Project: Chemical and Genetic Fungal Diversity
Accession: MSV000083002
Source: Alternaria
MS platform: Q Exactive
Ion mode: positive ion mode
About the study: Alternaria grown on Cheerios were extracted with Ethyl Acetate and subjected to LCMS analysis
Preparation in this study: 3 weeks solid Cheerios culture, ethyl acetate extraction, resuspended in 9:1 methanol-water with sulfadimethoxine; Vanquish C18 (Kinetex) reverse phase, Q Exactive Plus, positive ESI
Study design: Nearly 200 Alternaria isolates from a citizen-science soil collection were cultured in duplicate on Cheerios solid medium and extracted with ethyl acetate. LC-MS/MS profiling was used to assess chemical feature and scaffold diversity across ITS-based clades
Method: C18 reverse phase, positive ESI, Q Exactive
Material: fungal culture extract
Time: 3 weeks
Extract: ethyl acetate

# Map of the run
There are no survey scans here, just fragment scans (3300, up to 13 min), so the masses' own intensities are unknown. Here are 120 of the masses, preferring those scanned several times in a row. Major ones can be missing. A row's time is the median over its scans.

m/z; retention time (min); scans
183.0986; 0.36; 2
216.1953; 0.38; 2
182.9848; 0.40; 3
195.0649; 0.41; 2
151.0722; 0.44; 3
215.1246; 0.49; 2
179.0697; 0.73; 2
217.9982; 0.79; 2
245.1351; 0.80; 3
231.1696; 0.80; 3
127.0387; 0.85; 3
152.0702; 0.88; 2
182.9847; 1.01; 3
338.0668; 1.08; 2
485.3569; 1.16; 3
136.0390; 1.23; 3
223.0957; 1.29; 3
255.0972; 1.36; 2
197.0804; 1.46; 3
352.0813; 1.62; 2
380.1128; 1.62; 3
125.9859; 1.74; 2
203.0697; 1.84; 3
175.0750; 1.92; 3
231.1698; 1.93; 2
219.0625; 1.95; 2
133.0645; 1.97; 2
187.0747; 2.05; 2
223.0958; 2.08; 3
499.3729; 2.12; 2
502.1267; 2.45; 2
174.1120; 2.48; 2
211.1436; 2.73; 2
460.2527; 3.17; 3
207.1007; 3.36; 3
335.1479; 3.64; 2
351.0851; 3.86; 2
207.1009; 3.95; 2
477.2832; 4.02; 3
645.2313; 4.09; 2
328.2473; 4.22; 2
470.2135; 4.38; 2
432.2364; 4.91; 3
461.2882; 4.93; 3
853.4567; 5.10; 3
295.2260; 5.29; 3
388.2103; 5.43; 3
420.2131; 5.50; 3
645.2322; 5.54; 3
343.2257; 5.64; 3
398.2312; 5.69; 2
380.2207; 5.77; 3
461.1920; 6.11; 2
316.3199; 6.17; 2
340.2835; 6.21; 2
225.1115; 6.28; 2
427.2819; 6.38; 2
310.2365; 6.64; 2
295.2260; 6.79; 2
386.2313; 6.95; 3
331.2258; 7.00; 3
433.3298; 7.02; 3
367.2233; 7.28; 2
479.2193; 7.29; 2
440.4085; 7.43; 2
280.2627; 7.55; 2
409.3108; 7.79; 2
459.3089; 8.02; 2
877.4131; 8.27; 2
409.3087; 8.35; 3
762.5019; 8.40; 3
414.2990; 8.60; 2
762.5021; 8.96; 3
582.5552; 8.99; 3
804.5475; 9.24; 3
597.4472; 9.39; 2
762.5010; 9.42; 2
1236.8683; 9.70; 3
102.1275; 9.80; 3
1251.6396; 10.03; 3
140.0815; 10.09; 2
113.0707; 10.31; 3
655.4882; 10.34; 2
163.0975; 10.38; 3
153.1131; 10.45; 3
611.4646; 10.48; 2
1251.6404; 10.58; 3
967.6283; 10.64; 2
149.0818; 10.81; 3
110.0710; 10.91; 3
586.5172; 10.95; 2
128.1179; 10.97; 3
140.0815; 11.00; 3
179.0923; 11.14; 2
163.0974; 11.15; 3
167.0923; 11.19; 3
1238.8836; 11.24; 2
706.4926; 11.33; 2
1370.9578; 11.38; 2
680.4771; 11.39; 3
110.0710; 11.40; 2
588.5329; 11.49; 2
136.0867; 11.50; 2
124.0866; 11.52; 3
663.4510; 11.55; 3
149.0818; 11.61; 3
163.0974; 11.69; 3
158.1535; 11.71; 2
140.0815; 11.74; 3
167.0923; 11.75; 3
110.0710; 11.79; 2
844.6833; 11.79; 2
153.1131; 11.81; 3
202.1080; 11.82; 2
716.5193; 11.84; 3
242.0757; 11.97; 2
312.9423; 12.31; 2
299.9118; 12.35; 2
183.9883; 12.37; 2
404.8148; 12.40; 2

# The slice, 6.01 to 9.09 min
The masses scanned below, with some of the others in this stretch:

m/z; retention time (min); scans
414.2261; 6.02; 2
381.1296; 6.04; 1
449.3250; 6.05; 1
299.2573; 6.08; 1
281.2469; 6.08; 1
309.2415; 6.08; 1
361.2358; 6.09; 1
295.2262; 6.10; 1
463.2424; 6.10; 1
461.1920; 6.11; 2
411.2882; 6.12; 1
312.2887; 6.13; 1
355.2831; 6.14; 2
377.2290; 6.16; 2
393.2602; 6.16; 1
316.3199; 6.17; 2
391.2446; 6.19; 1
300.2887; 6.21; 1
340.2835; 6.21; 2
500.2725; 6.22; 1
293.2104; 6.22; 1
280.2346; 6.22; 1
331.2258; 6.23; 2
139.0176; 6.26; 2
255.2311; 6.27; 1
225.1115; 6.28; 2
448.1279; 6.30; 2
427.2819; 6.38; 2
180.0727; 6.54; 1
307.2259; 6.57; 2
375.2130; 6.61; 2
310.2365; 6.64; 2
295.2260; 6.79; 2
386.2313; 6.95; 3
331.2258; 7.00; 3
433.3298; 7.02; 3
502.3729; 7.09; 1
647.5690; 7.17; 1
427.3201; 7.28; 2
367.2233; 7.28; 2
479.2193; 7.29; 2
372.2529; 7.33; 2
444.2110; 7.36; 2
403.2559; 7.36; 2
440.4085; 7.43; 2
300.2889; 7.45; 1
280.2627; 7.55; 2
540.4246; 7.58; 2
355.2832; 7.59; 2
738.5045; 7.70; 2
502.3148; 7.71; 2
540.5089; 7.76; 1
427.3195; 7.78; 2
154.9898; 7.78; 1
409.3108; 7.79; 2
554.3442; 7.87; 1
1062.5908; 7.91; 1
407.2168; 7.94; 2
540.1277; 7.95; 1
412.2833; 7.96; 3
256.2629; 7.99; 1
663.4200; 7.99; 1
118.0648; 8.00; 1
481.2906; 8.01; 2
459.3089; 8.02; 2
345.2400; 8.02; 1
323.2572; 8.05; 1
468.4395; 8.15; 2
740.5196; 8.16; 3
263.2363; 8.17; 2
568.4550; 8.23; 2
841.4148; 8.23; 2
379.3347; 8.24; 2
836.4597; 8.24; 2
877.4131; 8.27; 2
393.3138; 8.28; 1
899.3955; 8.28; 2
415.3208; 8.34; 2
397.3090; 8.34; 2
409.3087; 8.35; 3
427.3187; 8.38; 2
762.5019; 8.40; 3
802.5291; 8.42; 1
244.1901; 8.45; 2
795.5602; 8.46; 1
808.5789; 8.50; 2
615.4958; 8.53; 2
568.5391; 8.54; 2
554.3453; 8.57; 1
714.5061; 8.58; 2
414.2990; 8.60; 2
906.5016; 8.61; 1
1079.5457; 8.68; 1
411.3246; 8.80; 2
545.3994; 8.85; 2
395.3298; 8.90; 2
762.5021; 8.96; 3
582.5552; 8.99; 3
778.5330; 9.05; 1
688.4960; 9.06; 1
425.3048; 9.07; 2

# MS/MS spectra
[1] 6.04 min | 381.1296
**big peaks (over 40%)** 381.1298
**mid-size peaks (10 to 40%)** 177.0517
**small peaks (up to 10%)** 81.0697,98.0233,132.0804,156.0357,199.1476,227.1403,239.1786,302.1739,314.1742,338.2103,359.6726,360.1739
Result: Likely formula C20H22O6 ([M+Na]+, ion C20H22NaO6+).

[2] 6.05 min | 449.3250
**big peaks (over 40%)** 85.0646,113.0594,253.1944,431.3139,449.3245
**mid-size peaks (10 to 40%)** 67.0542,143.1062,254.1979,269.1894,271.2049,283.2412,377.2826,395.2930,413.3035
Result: Best ion formula, uncertain: C27H45O5+. Confidence 0.59.
Peaks:
- 67.0542 = C5H7+
- 85.0646 = C5H9O+
- 113.0594 = C6H9O2+
- 143.1062 = C8H15O2+
- 271.2049 = C19H27O+
- 283.2412 = C21H31+
- 377.2826 = C27H37O+
- 395.2930 = C27H39O2+ (3 H2O lost)
- 413.3035 = C27H41O3+ (2 H2O lost)
- 431.3139 = C27H43O4+ (H2O lost)
- 449.3245 = precursor

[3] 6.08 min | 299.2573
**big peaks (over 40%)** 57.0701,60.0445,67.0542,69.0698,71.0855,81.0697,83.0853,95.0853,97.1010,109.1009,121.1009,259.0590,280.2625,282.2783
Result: Likely formula C18H34O3 ([M+H]+, ion C18H35O3+). Confidence 0.81. Likely class: Fatty Acyls.
Chance of each structure for C18H34O3 [M+H]+:
- 46% 9-Oxooctadecanoic acid, CCCCCCCCCC(=O)CCCCCCCC(=O)O
- 5% 10-Oxooctadecanoic acid, CCCCCCCCC(=O)CCCCCCCCC(=O)O
- 4% FA 18:1+1O, CCCCCCCCC1OC1CCCCCCCC(=O)O
- 45% not listed
Peaks:
- 57.0701 = C4H9+
- 67.0542 = C5H7+
- 69.0698 = C5H9+
- 71.0855 = C5H11+
- 81.0697 = C6H9+
- 83.0853 = C6H11+
- 95.0853 = C7H11+
- 97.1010 = C7H13+
- 109.1009 = C8H13+

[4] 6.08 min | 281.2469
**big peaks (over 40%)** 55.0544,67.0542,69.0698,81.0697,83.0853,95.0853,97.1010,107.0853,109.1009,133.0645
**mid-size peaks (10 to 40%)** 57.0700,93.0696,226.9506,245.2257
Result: The ion is C18H33O2+. Confidence 1.00. Likely class: Fatty Acyls.
Peaks:
- 55.0544 = C4H7+
- 57.0700 = C4H9+
- 67.0542 = C5H7+
- 69.0698 = C5H9+
- 81.0697 = C6H9+
- 83.0853 = C6H11+
- 93.0696 = C7H9+
- 95.0853 = C7H11+
- 97.1010 = C7H13+
- 107.0853 = C8H11+
- 109.1009 = C8H13+
- 245.2257 = C18H29+ (2 H2O lost)

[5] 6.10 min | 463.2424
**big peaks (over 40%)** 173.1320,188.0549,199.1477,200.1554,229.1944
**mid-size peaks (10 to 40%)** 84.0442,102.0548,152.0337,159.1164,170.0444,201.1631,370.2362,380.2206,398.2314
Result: Best ion formula, uncertain: C24H35N2O7+. Confidence 0.56.
Peaks:
- 84.0442 = C4H6NO+
- 102.0548 = C4H8NO2+
- 152.0337 = C7H6NO3+
- 159.1164 = C12H15+
- 170.0444 = C7H8NO4+
- 173.1320 = C13H17+
- 188.0549 = C7H10NO5+
- 199.1477 = C15H19+
- 200.1554 = C15H20+•
- 201.1631 = C15H21+
- 229.1944 = C17H25+
- 370.2362 = C23H32NO3+ (CH3NO4 lost)

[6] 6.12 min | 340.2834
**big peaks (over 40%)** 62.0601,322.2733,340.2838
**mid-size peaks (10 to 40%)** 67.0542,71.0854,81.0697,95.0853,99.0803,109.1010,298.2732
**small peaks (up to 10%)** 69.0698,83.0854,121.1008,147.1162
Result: Likely formula C20H37NO3 ([M+H]+, ion C20H38NO3+). Confidence 0.93. Likely class: Organonitrogen compounds.
Peaks:
- 62.0601 = C2H8NO+
- 67.0542 = C5H7+
- 69.0698 = C5H9+
- 71.0854 = C5H11+
- 81.0697 = C6H9+
- 83.0854 = C6H11+
- 95.0853 = C7H11+
- 99.0803 = C6H11O+
- 109.1010 = C8H13+
- 147.1162 = C11H15+
- 298.2732 = C18H36NO2+ (C2H2O lost)
- 322.2733 = C20H36NO2+ (H2O lost)
- 340.2838 = precursor

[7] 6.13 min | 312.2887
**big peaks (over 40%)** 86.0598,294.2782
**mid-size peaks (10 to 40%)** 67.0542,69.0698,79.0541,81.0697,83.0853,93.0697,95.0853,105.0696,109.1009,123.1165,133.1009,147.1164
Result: A weak lead: SPB 19:2;O2, C19H37NO2, [M+H]+. Confidence 0.88.
Peaks:
- 67.0542 = C5H7+
- 69.0698 = C5H9+
- 79.0541 = C6H7+
- 81.0697 = C6H9+
- 83.0853 = C6H11+
- 86.0598 = C4H8NO+
- 93.0697 = C7H9+
- 95.0853 = C7H11+
- 105.0696 = C8H9+
- 109.1009 = C8H13+
- 123.1165 = C9H15+
- 133.1009 = C10H13+
- 147.1164 = C11H15+
- 294.2782 = C19H36NO+ (H2O lost)

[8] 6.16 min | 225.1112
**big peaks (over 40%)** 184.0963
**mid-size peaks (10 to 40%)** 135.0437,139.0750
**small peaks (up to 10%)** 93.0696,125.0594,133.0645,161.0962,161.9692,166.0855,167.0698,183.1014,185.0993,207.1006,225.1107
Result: Likely formula C12H16O4 ([M+H]+, ion C12H17O4+). Much of the strong signal is not assigned to this ion.

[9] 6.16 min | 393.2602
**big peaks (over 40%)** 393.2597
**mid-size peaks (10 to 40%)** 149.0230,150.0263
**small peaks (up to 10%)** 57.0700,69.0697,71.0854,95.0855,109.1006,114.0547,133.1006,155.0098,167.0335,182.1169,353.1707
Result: Best ion formula, uncertain: C21H38NaO5+. A better scan would help confirm this.

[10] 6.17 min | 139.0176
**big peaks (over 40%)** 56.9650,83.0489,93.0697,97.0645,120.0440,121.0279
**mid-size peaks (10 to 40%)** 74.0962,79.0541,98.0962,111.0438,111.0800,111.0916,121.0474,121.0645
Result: Probably not a sample metabolite as such: calcium adduct ion, CaC4H7N2O+. A better scan would help confirm this. Confidence 0.77.

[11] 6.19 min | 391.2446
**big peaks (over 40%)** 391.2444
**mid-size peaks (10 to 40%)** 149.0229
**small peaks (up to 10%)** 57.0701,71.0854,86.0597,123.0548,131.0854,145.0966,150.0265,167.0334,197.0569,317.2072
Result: Likely formula C21H36O5 ([M+Na]+, ion C21H36NaO5+). A better scan would help confirm this. Confidence 0.88.
Peaks:
- 57.0701 = C4H9+
- 71.0854 = C5H11+
- 149.0229 = C8H5O3+
- 167.0334 = C8H7O4+
- 391.2444 = precursor

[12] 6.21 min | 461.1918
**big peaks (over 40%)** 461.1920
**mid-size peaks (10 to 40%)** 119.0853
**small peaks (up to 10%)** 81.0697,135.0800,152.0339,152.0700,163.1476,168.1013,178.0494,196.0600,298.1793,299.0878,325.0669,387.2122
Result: Best ion formula, uncertain: C26H30NaO6+. A better scan would help confirm this.

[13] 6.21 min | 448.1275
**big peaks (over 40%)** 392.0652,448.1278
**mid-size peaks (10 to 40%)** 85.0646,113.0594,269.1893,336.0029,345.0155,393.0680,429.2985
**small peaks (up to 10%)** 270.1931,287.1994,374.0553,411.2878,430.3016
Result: Likely metal adduct ion. Confidence 0.50.

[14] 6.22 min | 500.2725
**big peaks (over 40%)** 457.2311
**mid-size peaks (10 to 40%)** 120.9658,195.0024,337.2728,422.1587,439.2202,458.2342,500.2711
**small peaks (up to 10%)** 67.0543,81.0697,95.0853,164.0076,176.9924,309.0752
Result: A weak lead: LPE 18:2, C23H44NO7P, [M+Na]+. Confidence 0.51.
Peaks:
- 67.0543 = C5H7+
- 81.0697 = C6H9+
- 95.0853 = C7H11+
- 164.0076 = C2H8NNaO4P+
- 176.9924 = C3H7NaO5P+
- 195.0024 = C3H9NaO6P+
- 337.2728 = C21H37O3+
- 439.2202 = C21H37NaO6P+ (C2H7NO lost)
- 457.2311 = C21H39NaO7P+ (C2H5N lost)
- 500.2711 = precursor

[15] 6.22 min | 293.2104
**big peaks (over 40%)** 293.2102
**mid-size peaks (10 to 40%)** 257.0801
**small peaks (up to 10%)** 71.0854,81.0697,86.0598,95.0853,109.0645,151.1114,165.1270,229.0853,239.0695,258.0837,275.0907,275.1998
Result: The ion is C18H29O3+.

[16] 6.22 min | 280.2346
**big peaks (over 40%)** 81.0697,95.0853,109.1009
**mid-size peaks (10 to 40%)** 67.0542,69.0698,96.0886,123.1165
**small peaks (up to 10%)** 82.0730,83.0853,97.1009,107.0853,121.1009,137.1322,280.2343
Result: The ion is C18H31O2+. Confidence 0.93. Likely class: Fatty Acyls. The selected precursor is its M+1 isotope peak.

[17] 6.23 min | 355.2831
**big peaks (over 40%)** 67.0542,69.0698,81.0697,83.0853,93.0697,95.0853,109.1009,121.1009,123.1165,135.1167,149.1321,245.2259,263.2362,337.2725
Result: Likely formula C21H38O4 ([M+H]+, ion C21H39O4+). Confidence 0.95.
Peaks:
- 67.0542 = C5H7+
- 69.0698 = C5H9+
- 81.0697 = C6H9+
- 83.0853 = C6H11+
- 93.0697 = C7H9+
- 95.0853 = C7H11+
- 109.1009 = C8H13+
- 123.1165 = C9H15+
- 135.1167 = C10H15+
- 149.1321 = C11H17+
- 245.2259 = C18H29+
- 263.2362 = C18H31O+ (C3H8O3 lost)
- 337.2725 = C21H37O3+ (H2O lost)

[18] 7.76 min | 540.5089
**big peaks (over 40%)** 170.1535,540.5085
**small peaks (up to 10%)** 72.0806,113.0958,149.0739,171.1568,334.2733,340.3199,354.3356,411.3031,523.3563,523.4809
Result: Best ion formula, uncertain: C32H66N3O3+. Confidence 0.61.
Peaks:
- 113.0958 = C7H13O+
- 170.1535 = C10H20NO+
- 340.3199 = C21H42NO2+
- 354.3356 = C22H44NO2+
- 540.5085 = precursor

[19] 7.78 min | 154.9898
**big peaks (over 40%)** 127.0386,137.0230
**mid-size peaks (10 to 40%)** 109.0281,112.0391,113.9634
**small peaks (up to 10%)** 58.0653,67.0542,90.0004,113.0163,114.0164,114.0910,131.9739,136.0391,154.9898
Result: Probably not a sample metabolite as such: iron adduct ion, FeC4H7N2O+. A better scan would help confirm this. Confidence 0.91.

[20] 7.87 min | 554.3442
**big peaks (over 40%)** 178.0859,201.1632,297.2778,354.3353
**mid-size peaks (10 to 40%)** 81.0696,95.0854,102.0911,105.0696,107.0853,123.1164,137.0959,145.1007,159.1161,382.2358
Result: Best ion formula, uncertain: C31H49NNaO6+. This ion alone may not settle the call. Confidence 0.61.
Peaks:
- 81.0696 = C6H9+
- 95.0854 = C7H11+
- 102.0911 = C5H12NO+
- 105.0696 = C8H9+
- 107.0853 = C8H11+
- 123.1164 = C9H15+
- 137.0959 = C9H13O+
- 145.1007 = C11H13+
- 159.1161 = C12H15+
- 178.0859 = C10H12NO2+
- 201.1632 = C15H21+
- 297.2778 = C19H37O2+
- 354.3353 = C22H44NO2+
- 382.2358 = C24H32NO3+

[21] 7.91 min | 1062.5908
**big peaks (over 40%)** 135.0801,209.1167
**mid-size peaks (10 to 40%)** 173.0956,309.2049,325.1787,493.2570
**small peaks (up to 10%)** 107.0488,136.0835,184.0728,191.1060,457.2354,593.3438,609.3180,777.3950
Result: Low-mass fragments fit 135.0801 C9H11O+, 107.0488 C7H7O+. No formula scored well. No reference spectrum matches.

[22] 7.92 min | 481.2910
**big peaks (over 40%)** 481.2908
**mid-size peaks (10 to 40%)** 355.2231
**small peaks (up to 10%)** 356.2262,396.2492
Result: Likely formula C28H42O5 ([M+Na]+, ion C28H42NaO5+). Confidence 0.84. Likely class: Prenol lipids.
Peaks:
- 355.2231 = C21H32NaO3+
- 481.2908 = precursor

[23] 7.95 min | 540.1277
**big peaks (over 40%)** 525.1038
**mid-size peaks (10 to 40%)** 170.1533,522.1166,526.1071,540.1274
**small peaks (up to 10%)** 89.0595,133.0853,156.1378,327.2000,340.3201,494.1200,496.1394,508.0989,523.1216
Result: Tentatively Fredericamycin A, CC=CC=Cc1cc2cc3c(c(O)c2c(=O)[nH]1)C1(CC3)C(O)=c2c(=O)c3c(=O)cc(OC)c(=O)c=3c(=O)c2=C1O or a related isomer (C30H21NO9, [M+H]+). Confidence 0.52. Likely class: Isoquinolines and derivatives.
Chance of each structure for C30H21NO9 [M+H]+:
- 30% Fredericamycin A, CC=CC=Cc1cc2cc3c(c(O)c2c(=O)[nH]1)C1(CC3)C(O)=c2c(=O)c3c(=O)cc(OC)c(=O)c=3c(=O)c2=C1O
- 6% CC=CC=Cc1cc2cc3c(c(O)c2c(=O)[nH]1)CC1(C3)C(O)=c2c(=O)c3c(=O)cc(OC)c(=O)c=3c(=O)c2=C1O
- 64% not listed
Peaks:
- 89.0595 = C4H9O2+
- 522.1166 = C30H20NO8+ (H2O lost)
- 525.1038 = C29H19NO9+•
- 540.1274 = precursor

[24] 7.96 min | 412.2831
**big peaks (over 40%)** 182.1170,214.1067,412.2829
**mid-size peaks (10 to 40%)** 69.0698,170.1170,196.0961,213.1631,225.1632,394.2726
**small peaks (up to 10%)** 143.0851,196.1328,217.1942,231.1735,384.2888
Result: The ion is C26H38NO3+. Confidence 0.99. Likely class: Prenol lipids.
Peaks:
- 69.0698 = C5H9+
- 143.0851 = C11H11+
- 170.1170 = C9H16NO2+
- 182.1170 = C10H16NO2+
- 196.0961 = C10H14NO3+
- 196.1328 = C11H18NO2+
- 213.1631 = C16H21+
- 217.1942 = C16H25+
- 225.1632 = C17H21+
- 231.1735 = C16H23O+
- 384.2888 = C25H38NO2+ (CO lost)
- 394.2726 = C26H36NO2+ (H2O lost)
- 412.2829 = precursor

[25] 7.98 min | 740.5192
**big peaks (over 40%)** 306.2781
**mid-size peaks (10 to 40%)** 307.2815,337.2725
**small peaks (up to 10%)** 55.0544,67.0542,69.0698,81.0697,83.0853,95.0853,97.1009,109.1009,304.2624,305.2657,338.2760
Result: Likely formula C41H74NO8P ([M+H]+, ion C41H75NO8P+). Confidence 0.97. Likely class: Glycerophospholipids.
Peaks:
- 67.0542 = C5H7+
- 69.0698 = C5H9+
- 81.0697 = C6H9+
- 95.0853 = C7H11+
- 304.2624 = C20H34NO+
- 306.2781 = C20H36NO+
- 337.2725 = C21H37O3+

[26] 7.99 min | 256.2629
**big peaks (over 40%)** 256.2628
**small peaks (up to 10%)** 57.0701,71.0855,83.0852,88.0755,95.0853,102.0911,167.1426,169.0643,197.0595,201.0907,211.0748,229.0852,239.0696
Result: Tentatively Palmitamide, CCCCCCCCCCCCCCCC(N)=O or a related isomer (C16H33NO, [M+H]+).

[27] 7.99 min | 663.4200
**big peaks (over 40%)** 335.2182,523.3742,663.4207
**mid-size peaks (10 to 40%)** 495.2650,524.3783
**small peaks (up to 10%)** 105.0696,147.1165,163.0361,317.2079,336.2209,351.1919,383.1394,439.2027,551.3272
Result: Best ion formula, uncertain: C39H60NaO7+. This ion alone may not settle the call. Confidence 0.72.
Peaks:
- 105.0696 = C8H9+
- 147.1165 = C11H15+
- 163.0361 = C7H8NaO3+
- 317.2079 = C18H30NaO3+
- 335.2182 = C18H32NaO4+
- 351.1919 = C21H28NaO3+
- 523.3742 = C32H52NaO4+
- 663.4207 = precursor

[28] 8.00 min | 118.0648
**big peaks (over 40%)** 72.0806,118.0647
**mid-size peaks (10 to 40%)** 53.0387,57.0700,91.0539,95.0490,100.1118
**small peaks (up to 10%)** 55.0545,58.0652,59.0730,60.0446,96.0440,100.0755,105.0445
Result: Best ion formula, uncertain: C8H8N+.

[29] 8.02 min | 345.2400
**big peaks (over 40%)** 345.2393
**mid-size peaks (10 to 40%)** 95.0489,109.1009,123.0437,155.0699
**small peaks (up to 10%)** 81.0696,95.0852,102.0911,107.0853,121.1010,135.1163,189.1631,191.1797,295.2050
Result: Low-mass fragments fit 155.0699 C8H11O3+, 135.1163 C10H15+, 123.0437 C7H7O2+, 109.1009 C8H13+, 107.0853 C8H11+, 102.0911 C5H12NO+, 95.0852 C7H11+, 95.0489 C6H7O+, 81.0696 C6H9+. No formula scored well. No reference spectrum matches.

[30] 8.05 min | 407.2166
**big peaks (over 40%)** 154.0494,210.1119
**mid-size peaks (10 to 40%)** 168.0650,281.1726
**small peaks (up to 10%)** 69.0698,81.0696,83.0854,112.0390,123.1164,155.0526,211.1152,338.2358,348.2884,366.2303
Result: Low-mass fragments fit 168.0650 C8H10NO3+, 154.0494 C7H8NO3+, 112.0390 C5H6NO2+. No formula scored well. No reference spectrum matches.

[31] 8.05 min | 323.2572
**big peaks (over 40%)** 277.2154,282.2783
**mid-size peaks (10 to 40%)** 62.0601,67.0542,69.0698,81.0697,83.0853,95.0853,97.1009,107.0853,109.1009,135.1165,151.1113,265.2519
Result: Likely formula C20H34O3 ([M+H]+, ion C20H35O3+). Confidence 0.81.
Peaks:
- 67.0542 = C5H7+
- 69.0698 = C5H9+
- 81.0697 = C6H9+
- 83.0853 = C6H11+
- 95.0853 = C7H11+
- 97.1009 = C7H13+
- 107.0853 = C8H11+
- 109.1009 = C8H13+
- 135.1165 = C10H15+
- 151.1113 = C10H15O+
- 265.2519 = C18H33O+ (C2H2O2 lost)
- 277.2154 = C18H29O2+ (C2H6O lost)

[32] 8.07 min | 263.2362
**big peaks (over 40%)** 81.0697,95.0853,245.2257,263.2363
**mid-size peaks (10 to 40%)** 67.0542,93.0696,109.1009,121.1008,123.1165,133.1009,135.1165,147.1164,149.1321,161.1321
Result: The ion is C18H31O+. Confidence 1.00. Likely class: Fatty Acyls.
Peaks:
- 67.0542 = C5H7+
- 81.0697 = C6H9+
- 93.0696 = C7H9+
- 95.0853 = C7H11+
- 109.1009 = C8H13+
- 123.1165 = C9H15+
- 133.1009 = C10H13+
- 135.1165 = C10H15+
- 147.1164 = C11H15+
- 149.1321 = C11H17+
- 161.1321 = C12H17+
- 245.2257 = C18H29+ (H2O lost)
- 263.2363 = precursor

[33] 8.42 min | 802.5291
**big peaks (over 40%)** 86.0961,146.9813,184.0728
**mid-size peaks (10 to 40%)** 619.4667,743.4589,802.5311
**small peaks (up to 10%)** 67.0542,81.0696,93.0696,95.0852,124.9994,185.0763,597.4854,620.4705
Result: The ion is C44H78NNaO8P+. Confidence 0.97. Likely class: Glycerophospholipids.
Peaks:
- 67.0542 = C5H7+
- 81.0696 = C6H9+
- 86.0961 = C5H12N+
- 93.0696 = C7H9+
- 95.0852 = C7H11+
- 146.9813 = C2H5NaO4P+
- 743.4589 = C41H69NaO8P+ (C3H9N lost)
- 802.5311 = precursor

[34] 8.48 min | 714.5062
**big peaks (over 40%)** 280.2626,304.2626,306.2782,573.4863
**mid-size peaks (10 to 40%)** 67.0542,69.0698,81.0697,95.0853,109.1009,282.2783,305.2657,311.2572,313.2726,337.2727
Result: The ion is C39H73NO8P+. Confidence 0.98. Likely class: Glycerophospholipids.
Peaks:
- 67.0542 = C5H7+
- 69.0698 = C5H9+
- 81.0697 = C6H9+
- 95.0853 = C7H11+
- 109.1009 = C8H13+
- 280.2626 = C18H34NO+
- 282.2783 = C18H36NO+
- 304.2626 = C20H34NO+
- 306.2782 = C20H36NO+
- 311.2572 = C19H35O3+
- 313.2726 = C19H37O3+
- 337.2727 = C21H37O3+
- 573.4863 = C37H65O4+

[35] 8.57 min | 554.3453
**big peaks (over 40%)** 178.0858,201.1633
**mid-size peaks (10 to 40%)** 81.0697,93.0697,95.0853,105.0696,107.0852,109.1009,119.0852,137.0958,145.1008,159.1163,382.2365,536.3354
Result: The ion is best explained as C33H48NO6+.
Peaks:
- 81.0697 = C6H9+
- 93.0697 = C7H9+
- 95.0853 = C7H11+
- 105.0696 = C8H9+
- 107.0852 = C8H11+
- 109.1009 = C8H13+
- 119.0852 = C9H11+
- 137.0958 = C9H13O+
- 145.1008 = C11H13+
- 159.1163 = C12H15+
- 178.0858 = C10H12NO2+
- 201.1633 = C15H21+
- 382.2365 = C24H32NO3+
- 536.3354 = C33H46NO5+ (H2O lost)

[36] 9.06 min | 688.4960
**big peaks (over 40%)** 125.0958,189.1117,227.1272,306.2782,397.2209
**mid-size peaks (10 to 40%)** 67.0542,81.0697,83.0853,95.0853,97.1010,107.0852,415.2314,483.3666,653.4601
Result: The ion is C37H70NO10+. Confidence 1.00. Likely class: Glycerolipids.
Peaks:
- 67.0542 = C5H7+
- 81.0697 = C6H9+
- 83.0853 = C6H11+
- 95.0853 = C7H11+
- 97.1010 = C7H13+
- 107.0852 = C8H11+
- 125.0958 = C8H13O+
- 189.1117 = C9H17O4+
- 227.1272 = C12H19O4+
- 306.2782 = C20H36NO+
- 415.2314 = C21H35O8+
- 483.3666 = C28H51O6+
- 653.4601 = C37H65O9+ (H2O + NH3 lost)

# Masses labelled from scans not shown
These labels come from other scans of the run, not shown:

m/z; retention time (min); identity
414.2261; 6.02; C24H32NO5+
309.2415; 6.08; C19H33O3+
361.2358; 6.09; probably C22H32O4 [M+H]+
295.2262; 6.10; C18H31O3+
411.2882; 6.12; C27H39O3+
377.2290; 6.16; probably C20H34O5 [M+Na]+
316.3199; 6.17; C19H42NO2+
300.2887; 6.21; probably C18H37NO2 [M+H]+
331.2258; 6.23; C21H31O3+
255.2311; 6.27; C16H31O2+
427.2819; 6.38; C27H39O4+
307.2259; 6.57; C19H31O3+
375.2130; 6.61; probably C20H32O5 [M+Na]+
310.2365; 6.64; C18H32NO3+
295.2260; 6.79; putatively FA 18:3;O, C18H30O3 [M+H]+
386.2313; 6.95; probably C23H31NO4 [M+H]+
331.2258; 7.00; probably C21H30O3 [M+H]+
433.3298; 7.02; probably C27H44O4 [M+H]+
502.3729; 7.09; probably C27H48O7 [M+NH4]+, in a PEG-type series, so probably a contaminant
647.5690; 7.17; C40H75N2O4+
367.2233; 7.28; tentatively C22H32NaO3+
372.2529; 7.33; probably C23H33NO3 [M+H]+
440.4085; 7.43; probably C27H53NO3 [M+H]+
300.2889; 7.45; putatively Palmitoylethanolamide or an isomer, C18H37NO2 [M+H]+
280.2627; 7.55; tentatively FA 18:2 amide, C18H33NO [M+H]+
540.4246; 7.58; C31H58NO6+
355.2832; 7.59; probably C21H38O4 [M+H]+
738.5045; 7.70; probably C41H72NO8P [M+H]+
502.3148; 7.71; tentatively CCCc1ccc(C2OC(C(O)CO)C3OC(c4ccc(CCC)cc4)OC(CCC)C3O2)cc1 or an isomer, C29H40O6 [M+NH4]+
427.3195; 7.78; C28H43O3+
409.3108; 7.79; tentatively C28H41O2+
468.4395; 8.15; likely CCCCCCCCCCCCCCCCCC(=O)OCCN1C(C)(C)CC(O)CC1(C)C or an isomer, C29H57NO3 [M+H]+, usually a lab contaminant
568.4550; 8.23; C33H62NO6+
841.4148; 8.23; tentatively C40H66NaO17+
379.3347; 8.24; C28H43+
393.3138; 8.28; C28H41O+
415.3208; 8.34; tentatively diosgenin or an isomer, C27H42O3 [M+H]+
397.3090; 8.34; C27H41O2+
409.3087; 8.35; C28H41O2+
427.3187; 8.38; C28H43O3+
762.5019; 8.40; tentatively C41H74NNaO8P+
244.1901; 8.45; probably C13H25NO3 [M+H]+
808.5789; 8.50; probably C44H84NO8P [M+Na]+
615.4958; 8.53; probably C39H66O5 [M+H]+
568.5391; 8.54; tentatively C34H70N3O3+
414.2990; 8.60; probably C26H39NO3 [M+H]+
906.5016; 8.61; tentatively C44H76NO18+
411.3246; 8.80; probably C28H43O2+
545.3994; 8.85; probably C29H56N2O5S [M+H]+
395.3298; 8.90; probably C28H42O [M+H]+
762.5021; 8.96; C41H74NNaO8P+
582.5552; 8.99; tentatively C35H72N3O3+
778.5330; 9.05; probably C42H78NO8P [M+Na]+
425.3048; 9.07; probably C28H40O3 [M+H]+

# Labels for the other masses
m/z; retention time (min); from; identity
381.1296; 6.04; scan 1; probably C20H22O6 [M+Na]+
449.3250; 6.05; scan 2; tentatively C27H45O5+
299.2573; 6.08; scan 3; probably C18H34O3 [M+H]+
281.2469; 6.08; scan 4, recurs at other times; C18H33O2+ (perhaps background, or a peak's tail)
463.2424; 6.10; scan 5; tentatively C24H35N2O7+
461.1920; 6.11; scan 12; tentatively C26H30NaO6+
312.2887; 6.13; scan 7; tentatively SPB 19:2;O2, C19H37NO2 [M+H]+
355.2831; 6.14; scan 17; probably C21H38O4 [M+H]+
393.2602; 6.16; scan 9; tentatively C21H38NaO5+
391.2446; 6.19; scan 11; probably C21H36O5 [M+Na]+
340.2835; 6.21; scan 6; probably C20H37NO3 [M+H]+
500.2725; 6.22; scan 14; tentatively LPE 18:2, C23H44NO7P [M+Na]+
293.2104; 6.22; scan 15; probably C18H29O3+
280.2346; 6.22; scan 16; perhaps an isotope peak of C18H31O2+
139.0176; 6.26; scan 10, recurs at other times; probably a calcium adduct ion (perhaps background, or a peak's tail)
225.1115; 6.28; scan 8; probably C12H16O4 [M+H]+ (the spectrum may be mixed)
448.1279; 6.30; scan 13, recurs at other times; probably a metal adduct ion (perhaps background, or a peak's tail)
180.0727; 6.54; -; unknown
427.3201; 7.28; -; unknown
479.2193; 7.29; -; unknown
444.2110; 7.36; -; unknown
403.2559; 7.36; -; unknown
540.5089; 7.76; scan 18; tentatively C32H66N3O3+
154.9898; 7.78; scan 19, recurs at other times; probably an iron adduct ion (perhaps background, or a peak's tail)
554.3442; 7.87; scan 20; tentatively C31H49NNaO6+
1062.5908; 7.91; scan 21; unknown
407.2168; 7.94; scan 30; unknown
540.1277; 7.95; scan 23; tentatively Fredericamycin A or an isomer, C30H21NO9 [M+H]+
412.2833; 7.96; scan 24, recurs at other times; C26H38NO3+ (perhaps background, or a peak's tail)
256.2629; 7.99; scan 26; tentatively Palmitamide or an isomer, C16H33NO [M+H]+, usually a lab contaminant
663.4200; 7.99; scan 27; tentatively C39H60NaO7+
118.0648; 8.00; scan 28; tentatively C8H8N+
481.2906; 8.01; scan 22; probably C28H42O5 [M+Na]+
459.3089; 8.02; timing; probably [M+H]+ of the molecule that gives 481.2906 (C28H42O5)
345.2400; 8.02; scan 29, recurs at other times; unknown (perhaps background, or a peak's tail)
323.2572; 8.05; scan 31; probably C20H34O3 [M+H]+
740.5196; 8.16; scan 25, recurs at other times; probably C41H74NO8P [M+H]+ (perhaps background, or a peak's tail)
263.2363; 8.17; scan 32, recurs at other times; C18H31O+ (perhaps background, or a peak's tail)
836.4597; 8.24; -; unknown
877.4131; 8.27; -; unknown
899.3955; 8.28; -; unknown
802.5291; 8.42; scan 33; C44H78NNaO8P+
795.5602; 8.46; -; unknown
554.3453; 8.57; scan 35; C33H48NO6+
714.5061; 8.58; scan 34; C39H73NO8P+
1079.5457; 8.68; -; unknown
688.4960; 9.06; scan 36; C37H70NO10+

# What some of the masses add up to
- At 8.01 min, 2 masses probably come from one molecule, C28H42O5: 481.2906 [M+Na]+ and 459.3089 [M+H]+.